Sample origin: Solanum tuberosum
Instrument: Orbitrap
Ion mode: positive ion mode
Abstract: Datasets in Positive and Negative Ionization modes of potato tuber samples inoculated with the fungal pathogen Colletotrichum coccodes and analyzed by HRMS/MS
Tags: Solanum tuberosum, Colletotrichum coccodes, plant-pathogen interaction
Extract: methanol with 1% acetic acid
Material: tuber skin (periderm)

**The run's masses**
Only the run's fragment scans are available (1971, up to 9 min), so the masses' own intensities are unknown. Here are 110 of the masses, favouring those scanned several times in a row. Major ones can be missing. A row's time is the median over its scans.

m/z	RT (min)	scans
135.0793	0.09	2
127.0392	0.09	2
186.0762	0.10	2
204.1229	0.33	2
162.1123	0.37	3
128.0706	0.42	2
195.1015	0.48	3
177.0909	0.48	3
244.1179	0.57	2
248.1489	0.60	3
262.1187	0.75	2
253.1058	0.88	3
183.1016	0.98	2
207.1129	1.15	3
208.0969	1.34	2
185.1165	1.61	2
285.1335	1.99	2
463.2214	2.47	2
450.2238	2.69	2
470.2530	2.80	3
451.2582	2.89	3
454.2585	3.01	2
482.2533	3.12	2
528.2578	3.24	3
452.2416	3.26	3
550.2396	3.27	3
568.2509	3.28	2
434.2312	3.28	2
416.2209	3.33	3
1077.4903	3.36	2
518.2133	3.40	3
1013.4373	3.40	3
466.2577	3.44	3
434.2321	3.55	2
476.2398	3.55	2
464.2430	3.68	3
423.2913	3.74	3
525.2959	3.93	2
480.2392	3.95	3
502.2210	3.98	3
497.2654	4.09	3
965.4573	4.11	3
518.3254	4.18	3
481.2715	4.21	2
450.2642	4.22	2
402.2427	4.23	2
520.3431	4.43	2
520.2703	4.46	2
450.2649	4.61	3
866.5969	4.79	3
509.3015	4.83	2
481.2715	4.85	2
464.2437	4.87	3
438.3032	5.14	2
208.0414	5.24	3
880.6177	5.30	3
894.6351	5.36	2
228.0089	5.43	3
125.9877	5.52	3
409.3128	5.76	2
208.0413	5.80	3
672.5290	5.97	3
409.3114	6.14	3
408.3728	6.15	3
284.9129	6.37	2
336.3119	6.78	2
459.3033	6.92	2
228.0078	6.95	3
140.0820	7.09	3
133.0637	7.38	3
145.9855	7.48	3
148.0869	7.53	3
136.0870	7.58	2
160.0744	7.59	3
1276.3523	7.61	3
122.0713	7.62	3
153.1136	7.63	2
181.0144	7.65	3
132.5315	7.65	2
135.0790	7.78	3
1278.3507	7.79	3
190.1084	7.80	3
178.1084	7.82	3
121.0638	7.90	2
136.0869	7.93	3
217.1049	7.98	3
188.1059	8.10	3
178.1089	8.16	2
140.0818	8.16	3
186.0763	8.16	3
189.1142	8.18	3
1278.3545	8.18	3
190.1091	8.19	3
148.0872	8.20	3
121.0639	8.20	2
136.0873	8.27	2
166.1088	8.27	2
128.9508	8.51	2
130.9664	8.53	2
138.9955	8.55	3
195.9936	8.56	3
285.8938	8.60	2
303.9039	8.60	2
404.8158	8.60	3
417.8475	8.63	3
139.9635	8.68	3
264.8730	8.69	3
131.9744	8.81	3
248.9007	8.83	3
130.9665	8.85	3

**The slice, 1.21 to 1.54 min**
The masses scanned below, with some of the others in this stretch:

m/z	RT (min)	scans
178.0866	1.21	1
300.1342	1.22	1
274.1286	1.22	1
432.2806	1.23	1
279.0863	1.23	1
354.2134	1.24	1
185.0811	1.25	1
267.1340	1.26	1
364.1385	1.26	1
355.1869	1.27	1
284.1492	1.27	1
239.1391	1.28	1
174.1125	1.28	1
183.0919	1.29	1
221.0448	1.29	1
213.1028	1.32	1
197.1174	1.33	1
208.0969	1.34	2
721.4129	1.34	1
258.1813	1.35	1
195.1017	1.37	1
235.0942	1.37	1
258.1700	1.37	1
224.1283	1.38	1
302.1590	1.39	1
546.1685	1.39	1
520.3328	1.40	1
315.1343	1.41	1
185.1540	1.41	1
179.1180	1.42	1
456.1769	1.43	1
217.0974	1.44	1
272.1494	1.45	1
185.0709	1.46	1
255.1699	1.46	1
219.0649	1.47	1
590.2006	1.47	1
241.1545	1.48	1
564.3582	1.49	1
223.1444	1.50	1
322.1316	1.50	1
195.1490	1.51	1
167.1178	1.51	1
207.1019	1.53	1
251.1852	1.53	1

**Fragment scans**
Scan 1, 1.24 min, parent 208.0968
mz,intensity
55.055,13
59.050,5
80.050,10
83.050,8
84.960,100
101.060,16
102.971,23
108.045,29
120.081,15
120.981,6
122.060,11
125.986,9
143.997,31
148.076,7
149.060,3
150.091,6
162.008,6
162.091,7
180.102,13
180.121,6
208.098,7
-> Probably not a sample metabolite as such: calcium adduct ion, CaC5H18N3O3+.

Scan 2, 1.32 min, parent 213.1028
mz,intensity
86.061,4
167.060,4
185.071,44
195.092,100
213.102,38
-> C13H13N2O+; most likely C13H12N2O as [M+H]+. No structure assigned.
Fragment ions:
  167.060 C11H7N2+ loss of C2H6O
  185.071 C11H9N2O+ loss of C2H4
  195.092 C13H11N2+ loss of H2O
  213.102 C13H13N2O+ precursor
Structure candidates for C13H12N2O [M+H]+, most likely first:
  14% Cordysinin C, CC(O)c1nccc2c1[nH]c1ccccc12
  6% 2-(9H-beta-Carbolin-1-yl)ethanol, OCCc1nccc2c1[nH]c1ccccc12
  4% 1-(1H-perimidin-2-yl)ethanol, CC(O)C1=Nc2cccc3cccc(c23)N1
  3% 1-(9H-pyrido[3,4-b]indol-3-yl)ethanol, CC(O)c1cc2c(cn1)[nH]c1ccccc12
  73% none of these

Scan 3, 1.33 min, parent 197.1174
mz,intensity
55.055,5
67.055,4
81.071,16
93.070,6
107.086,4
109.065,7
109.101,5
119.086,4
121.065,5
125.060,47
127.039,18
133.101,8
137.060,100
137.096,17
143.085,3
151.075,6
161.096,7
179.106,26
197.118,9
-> Ion formula C11H17O3+; adduct and structure open.
Fragment ions:
  55.055 C4H7+
  81.071 C6H9+
  93.070 C7H9+
  109.065 C7H9O+ loss of C4H8O2
  109.101 C8H13+ loss of C3H4O3
  119.086 C9H11+ loss of C2H6O3
  121.065 C8H9O+ loss of C3H8O2
  125.060 C7H9O2+ loss of C4H8O
  127.039 C6H7O3+ loss of C5H10
  133.101 C10H13+ loss of CH2O2 + H2O
  137.060 C8H9O2+ loss of C3H8O
  137.096 C9H13O+ loss of C2H4O2
  151.075 C9H11O2+ loss of C2H6O
  161.096 C11H13O+ loss of 2 H2O
  179.106 C11H15O2+ loss of H2O
  197.118 C11H17O3+ precursor

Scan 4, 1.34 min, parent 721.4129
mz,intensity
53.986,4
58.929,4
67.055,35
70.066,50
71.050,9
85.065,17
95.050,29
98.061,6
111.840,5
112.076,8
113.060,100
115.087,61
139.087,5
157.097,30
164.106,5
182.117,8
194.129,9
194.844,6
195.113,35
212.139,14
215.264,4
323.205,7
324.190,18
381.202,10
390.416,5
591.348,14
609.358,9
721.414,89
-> Best ion formula, uncertain: C35H57N6O10+. Likely class: Carboxylic acids and derivatives.
Fragment ions:
  67.055 C5H7+
  70.066 C4H8N+
  71.050 C4H7O+
  85.065 C5H9O+
  95.050 C6H7O+
  98.061 C5H8NO+
  112.076 C6H10NO+
  113.060 C6H9O2+
  115.087 C5H11N2O+
  139.087 C7H11N2O+
  157.097 C7H13N2O2+
  194.129 C10H16N3O+
  195.113 C10H15N2O2+
  212.139 C10H18N3O2+
  323.205 C11H27N6O5+
  381.202 C19H29N2O6+
  721.414 C35H57N6O10+ precursor
Structure candidates for C35H56N6O10 [M+H]+, most likely first:
  35% Talarazine B, CC(=O)NC(CCCNC(=O)C=C(C)CCO)C(=O)OCCC(C)=CC(=O)NCCCC1NC(=O)C(CCCNC(=O)C=C(C)CCO)NC1=O
  65% none of these

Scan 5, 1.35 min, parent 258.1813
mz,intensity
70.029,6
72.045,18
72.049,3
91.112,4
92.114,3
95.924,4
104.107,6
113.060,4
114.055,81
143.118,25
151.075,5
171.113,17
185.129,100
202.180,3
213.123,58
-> C12H24N3O3+; most likely C12H23N3O3 as [M+H]+. No structure assigned.
Fragment ions:
  70.029 C3H4NO+
  72.045 C3H6NO+
  104.107 C5H14NO+
  114.055 C5H8NO2+
  143.118 C7H15N2O+
  151.075 C9H11O2+
  171.113 C8H15N2O2+ loss of C4H9NO
  185.129 C9H17N2O2+ loss of C3H7NO
  213.123 C10H17N2O3+ loss of C2H7N

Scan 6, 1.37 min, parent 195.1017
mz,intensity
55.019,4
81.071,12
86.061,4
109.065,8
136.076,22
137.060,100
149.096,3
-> Ion formula C11H15O3+; adduct and structure open.
Fragment ions:
  55.019 C3H3O+
  81.071 C6H9+
  109.065 C7H9O+ loss of C4H6O2
  137.060 C8H9O2+ loss of C3H6O

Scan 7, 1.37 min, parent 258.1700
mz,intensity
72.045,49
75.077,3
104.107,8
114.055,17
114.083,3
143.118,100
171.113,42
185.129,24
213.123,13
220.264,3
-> Best ion formula, uncertain: C13H24NO4+. This scan alone may not settle the call. Much of the strong signal is not assigned to this ion.

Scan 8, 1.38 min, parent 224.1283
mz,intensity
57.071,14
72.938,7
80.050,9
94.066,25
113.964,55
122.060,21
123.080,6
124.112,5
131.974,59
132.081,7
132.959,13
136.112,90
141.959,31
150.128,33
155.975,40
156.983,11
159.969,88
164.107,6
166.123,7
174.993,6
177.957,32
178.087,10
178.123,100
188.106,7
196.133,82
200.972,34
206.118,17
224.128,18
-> Ion formula C12H18NO3+; adduct and structure open.
Fragment ions:
  57.071 C4H9+
  80.050 C5H6N+
  94.066 C6H8N+
  122.060 C7H8NO+
  123.080 C8H11O+
  124.112 C8H14N+
  132.081 C9H10N+ loss of C3H8O3
  136.112 C9H14N+ loss of C3H4O3
  150.128 C10H16N+ loss of C2H2O3
  164.107 C10H14NO+ loss of C2H4O2
  166.123 C10H16NO+ loss of C2H2O2
  178.087 C10H12NO2+ loss of C2H6O
  178.123 C11H16NO+ loss of CH2O2
  196.133 C11H18NO2+ loss of CO
  206.118 C12H16NO2+ loss of H2O
  224.128 C12H18NO3+ precursor

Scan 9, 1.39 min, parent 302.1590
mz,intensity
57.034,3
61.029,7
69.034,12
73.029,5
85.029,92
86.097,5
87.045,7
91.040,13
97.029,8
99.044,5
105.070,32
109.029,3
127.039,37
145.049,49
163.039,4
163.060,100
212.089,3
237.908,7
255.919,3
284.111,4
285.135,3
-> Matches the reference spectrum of Phenylethyl 2-Glucoside. Formula C14H20O6, ion [M+NH4]+, structure OCC1OC(OCCc2ccccc2)C(O)C(O)C1O. Isomers are not excluded. Belongs to Organic oxygen compounds > Organooxygen compounds.
Fragment ions:
  57.034 C3H5O+
  61.029 C2H5O2+
  69.034 C4H5O+
  73.029 C3H5O2+
  85.029 C4H5O2+
  87.045 C4H7O2+
  91.040 C3H7O3+
  97.029 C5H5O2+
  99.044 C5H7O2+
  105.070 C8H9+
  109.029 C6H5O2+
  127.039 C6H7O3+
  145.049 C6H9O4+
  163.060 C6H11O5+
  285.135 C14H21O6+ loss of NH3

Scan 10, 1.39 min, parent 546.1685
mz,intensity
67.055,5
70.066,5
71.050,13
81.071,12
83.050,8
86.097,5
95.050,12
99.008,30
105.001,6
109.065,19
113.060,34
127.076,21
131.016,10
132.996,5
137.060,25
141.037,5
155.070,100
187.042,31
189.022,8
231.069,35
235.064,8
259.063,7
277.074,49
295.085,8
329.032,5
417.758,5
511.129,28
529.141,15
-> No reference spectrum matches. Formula candidates: C19H32NO17+ 0.12. Precursor loses NH3 to 529.141. Small ions: 99.008 C4H3O3+, 83.050 C5H7O+, 81.071 C6H9+, 71.050 C4H7O+, 67.055 C5H7+.

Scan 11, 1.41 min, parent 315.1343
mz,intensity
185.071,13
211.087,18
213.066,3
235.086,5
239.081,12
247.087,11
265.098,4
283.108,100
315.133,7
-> C17H19N2O4+; most likely C17H18N2O4 as [M+H]+. No structure assigned. Likely class: Harmala alkaloids.
Fragment ions:
  185.071 C11H9N2O+
  211.087 C13H11N2O+
  235.086 C15H11N2O+
  239.081 C14H11N2O2+ loss of C3H8O2
  247.087 C16H11N2O+
  283.108 C16H15N2O3+ loss of CH4O
  315.133 C17H19N2O4+ precursor
Structure candidates for C17H18N2O4 [M+H]+, most likely first:
  18% COC(CC(=O)c1nccc2c1[nH]c1ccccc12)C(O)CO (in silico)
  82% none of these

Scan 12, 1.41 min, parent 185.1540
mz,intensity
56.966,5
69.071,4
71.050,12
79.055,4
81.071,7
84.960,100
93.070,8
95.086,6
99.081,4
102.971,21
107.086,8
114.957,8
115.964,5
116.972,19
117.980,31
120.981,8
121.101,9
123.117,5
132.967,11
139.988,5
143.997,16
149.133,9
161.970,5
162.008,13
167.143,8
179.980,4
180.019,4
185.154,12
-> C11H21O2+; most likely C11H20O2 as [M+H]+. No structure assigned. Much of the strong signal is not assigned to this ion.

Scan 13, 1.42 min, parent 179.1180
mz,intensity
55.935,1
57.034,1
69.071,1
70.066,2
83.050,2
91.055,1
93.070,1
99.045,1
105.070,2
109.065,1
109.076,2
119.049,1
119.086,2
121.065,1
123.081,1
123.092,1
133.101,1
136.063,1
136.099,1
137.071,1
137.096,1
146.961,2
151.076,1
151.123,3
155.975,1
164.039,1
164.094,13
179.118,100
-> Ion formula C10H15N2O+; adduct and structure open. May be an in-source fragment.
Fragment ions:
  57.034 C3H5O+
  69.071 C5H9+
  70.066 C4H8N+
  83.050 C5H7O+ loss of C5H8N2
  91.055 C7H7+ loss of C3H8N2O
  93.070 C7H9+ loss of C3H6N2O
  105.070 C8H9+ loss of C2H6N2O
  109.065 C7H9O+ loss of C3H6N2
  109.076 C6H9N2+ loss of C4H6O
  119.049 C8H7O+ loss of C2H8N2
  119.086 C9H11+ loss of CH4N2O
  121.065 C8H9O+ loss of C2H6N2
  123.081 C8H11O+ loss of C2H4N2
  123.092 C7H11N2+ loss of C3H4O
  137.071 C7H9N2O+ loss of C3H6
  137.096 C9H13O+ loss of CH2N2
  151.123 C9H15N2+ loss of CO
  164.094 C9H12N2O+•
  179.118 C10H15N2O+ precursor

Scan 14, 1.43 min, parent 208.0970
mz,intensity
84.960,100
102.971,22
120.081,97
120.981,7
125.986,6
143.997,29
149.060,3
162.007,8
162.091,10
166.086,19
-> [M+H]+ of C11H13NO3: N-acetylphenylalanine, CC(=O)NC(Cc1ccccc1)C(=O)O. Much of the strong signal is not assigned to this ion.

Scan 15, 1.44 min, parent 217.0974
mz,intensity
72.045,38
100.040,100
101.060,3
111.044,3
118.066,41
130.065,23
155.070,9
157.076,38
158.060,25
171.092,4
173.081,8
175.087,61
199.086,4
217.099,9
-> [M+H]+ of C12H12N2O2; best candidate, uncertain: N-Acetyl-beta-oxotryptamine, CC(=O)NCC(=O)c1c[nH]c2ccccc12.
Fragment ions:
  72.045 C3H6NO+
  100.040 C4H6NO2+
  118.066 C8H8N+ loss of C4H5NO2
  130.065 C9H8N+ loss of C3H5NO2
  157.076 C10H9N2+ loss of C2H4O2
  158.060 C10H8NO+ loss of C2H5NO
  171.092 C11H11N2+ loss of CH2O2
  175.087 C10H11N2O+ loss of C2H2O
  199.086 C12H11N2O+ loss of H2O
  217.099 C12H13N2O2+ precursor
Structure candidates for C12H12N2O2 [M+H]+, most likely first:
  70% N-Acetyl-beta-oxotryptamine, CC(=O)NCC(=O)c1c[nH]c2ccccc12
  4% N-[(1S)-1-(1H-indol-3-yl)-2-oxoethyl]acetamide, CC(=O)NC(C=O)c1c[nH]c2ccccc12
  26% none of these

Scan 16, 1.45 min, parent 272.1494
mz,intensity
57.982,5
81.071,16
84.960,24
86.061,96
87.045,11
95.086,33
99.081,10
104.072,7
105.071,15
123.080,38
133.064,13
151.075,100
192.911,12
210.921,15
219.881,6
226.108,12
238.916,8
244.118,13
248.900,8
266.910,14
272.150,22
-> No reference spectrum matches. Formula candidates: C13H22NO5+ 0.74. Under C13H22NO5+: assigned product ions: 244.118 C11H18NO5+, 226.108 C11H16NO4+, 151.075 C9H11O2+, 133.064 C9H9O+, 123.080 C8H11O+, 105.071 C8H9+, 104.072 C4H10NO2+, 99.081 C6H11O+, 95.086 C7H11+, 87.045 C4H7O2+, 86.061 C4H8NO+, 81.071 C6H9+. Precursor loses C2H4 to 244.118, C2H6O to 226.108.

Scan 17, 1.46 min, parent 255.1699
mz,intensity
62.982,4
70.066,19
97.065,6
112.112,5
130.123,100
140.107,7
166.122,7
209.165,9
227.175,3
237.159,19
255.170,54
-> C13H23N2O3+; most likely C13H22N2O3 as [M+H]+. No structure assigned. Likely class: Carboxylic acids and derivatives.
Fragment ions:
  70.066 C4H8N+
  97.065 C6H9O+
  112.112 C7H14N+
  130.123 C7H16NO+
  140.107 C8H14NO+
  166.122 C10H16NO+ loss of C3H7NO2
  209.165 C12H21N2O+ loss of CH2O2
  237.159 C13H21N2O2+ loss of H2O
  255.170 C13H23N2O3+ precursor

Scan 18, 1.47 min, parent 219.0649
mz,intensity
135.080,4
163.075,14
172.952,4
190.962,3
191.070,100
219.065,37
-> Ion formula C12H11O4+; adduct and structure open.
Fragment ions:
  135.080 C9H11O+ loss of C3O3
  163.075 C10H11O2+ loss of C2O2
  191.070 C11H11O3+ loss of CO
  219.065 C12H11O4+ precursor

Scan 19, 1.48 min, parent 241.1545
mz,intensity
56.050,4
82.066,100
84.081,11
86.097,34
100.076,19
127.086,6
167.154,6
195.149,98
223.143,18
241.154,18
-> Ion formula C12H21N2O3+; adduct and structure open. Likely class: Carboxylic acids and derivatives.
Fragment ions:
  82.066 C5H8N+
  84.081 C5H10N+
  86.097 C5H12N+
  100.076 C5H10NO+
  127.086 C6H11N2O+
  167.154 C10H19N2+ loss of C2H2O3
  195.149 C11H19N2O+ loss of CH2O2
  223.143 C12H19N2O2+ loss of H2O
  241.154 C12H21N2O3+ precursor

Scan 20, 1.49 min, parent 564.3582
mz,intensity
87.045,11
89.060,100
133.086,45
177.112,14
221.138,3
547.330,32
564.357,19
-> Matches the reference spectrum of dodecaethylene glycol. Formula C24H50O13, ion [M+NH4]+, structure OCCOCCOCCOCCOCCOCCOCCOCCOCCOCCOCCOCCO. Belongs to Organic oxygen compounds > Organooxygen compounds.
Fragment ions:
  87.045 C4H7O2+
  89.060 C4H9O2+ (*CCOCCO)
  133.086 C6H13O3+ (*CCOCCOCCO)
  177.112 C8H17O4+ (*CCOCCOCCOCCO)
  221.138 C10H21O5+ (*CCOCCOCCOCCOCCO)
  564.357 C24H54NO13+ precursor

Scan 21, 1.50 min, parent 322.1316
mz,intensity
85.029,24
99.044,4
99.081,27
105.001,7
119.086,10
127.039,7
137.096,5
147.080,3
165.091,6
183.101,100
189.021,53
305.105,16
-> C13H24NO6S+; most likely C13H20O6S as [M+NH4]+. No structure assigned. Likely class: Fatty Acyls.
Fragment ions:
  85.029 C4H5O2+
  99.044 C5H7O2+
  99.081 C6H11O+
  105.001 C3H5O2S+
  119.086 C9H11+
  127.039 C6H7O3+
  137.096 C9H13O+
  165.091 C10H13O2+
  183.101 C10H15O3+
  189.021 C7H9O4S+
  305.105 C13H21O6S+ loss of NH3
Structure candidates for C13H20O6S [M+NH4]+, most likely first:
  25% CC1CCC(=O)CC(SCC(O)C(=O)O)CCC(=O)O1
  75% none of these

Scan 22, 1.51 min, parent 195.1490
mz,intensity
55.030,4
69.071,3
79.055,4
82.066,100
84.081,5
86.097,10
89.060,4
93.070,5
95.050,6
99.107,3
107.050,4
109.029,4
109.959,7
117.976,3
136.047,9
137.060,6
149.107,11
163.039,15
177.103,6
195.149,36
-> Ion formula C11H19N2O+; adduct and structure open.
Fragment ions:
  82.066 C5H8N+
  84.081 C5H10N+
  86.097 C5H12N+
  93.070 C7H9+
  95.050 C6H7O+
  149.107 C9H13N2+ loss of C2H6O
  195.149 C11H19N2O+ precursor

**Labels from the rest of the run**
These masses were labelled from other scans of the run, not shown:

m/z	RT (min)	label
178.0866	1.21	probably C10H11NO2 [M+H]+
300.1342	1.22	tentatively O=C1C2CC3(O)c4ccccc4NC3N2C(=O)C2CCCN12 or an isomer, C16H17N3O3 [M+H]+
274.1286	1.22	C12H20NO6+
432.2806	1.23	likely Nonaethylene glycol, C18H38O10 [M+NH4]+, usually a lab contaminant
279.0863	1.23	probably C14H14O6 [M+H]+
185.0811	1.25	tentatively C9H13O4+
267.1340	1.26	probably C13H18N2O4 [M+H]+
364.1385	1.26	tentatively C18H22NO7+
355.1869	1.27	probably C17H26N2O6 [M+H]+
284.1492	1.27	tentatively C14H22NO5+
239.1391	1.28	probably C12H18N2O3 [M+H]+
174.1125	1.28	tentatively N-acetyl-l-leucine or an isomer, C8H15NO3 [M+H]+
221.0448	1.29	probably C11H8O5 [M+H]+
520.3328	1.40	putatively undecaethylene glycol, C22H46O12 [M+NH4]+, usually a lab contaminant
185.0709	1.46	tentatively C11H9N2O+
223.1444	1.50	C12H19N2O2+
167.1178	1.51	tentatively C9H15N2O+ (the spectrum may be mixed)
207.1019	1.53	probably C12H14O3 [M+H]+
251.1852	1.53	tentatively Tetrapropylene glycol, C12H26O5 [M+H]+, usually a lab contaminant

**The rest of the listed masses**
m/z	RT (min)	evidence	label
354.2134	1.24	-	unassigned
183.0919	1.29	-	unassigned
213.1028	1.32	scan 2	probably C13H12N2O [M+H]+
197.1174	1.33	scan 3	C11H17O3+
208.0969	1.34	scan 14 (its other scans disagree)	likely N-acetylphenylalanine, C11H13NO3 [M+H]+ (the spectrum may be mixed)
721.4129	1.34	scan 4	tentatively C35H57N6O10+
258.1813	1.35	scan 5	probably C12H23N3O3 [M+H]+
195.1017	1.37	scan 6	C11H15O3+
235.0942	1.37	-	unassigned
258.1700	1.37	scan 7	tentatively C13H24NO4+ (the spectrum may be mixed)
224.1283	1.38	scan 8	C12H18NO3+
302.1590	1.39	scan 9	putatively Phenylethyl 2-Glucoside or an isomer, C14H20O6 [M+NH4]+
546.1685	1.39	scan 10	unassigned
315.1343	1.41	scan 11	probably C17H18N2O4 [M+H]+
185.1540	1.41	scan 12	probably C11H20O2 [M+H]+ (the spectrum may be mixed)
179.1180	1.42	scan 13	C10H15N2O+
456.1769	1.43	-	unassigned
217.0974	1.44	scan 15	tentatively N-Acetyl-beta-oxotryptamine, C12H12N2O2 [M+H]+
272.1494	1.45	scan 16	unassigned
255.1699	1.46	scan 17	probably C13H22N2O3 [M+H]+
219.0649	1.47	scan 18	C12H11O4+
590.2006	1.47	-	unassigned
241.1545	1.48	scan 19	C12H21N2O3+
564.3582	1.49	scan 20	putatively dodecaethylene glycol, C24H50O13 [M+NH4]+, usually a lab contaminant
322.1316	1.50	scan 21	probably C13H20O6S [M+NH4]+
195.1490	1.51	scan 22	C11H19N2O+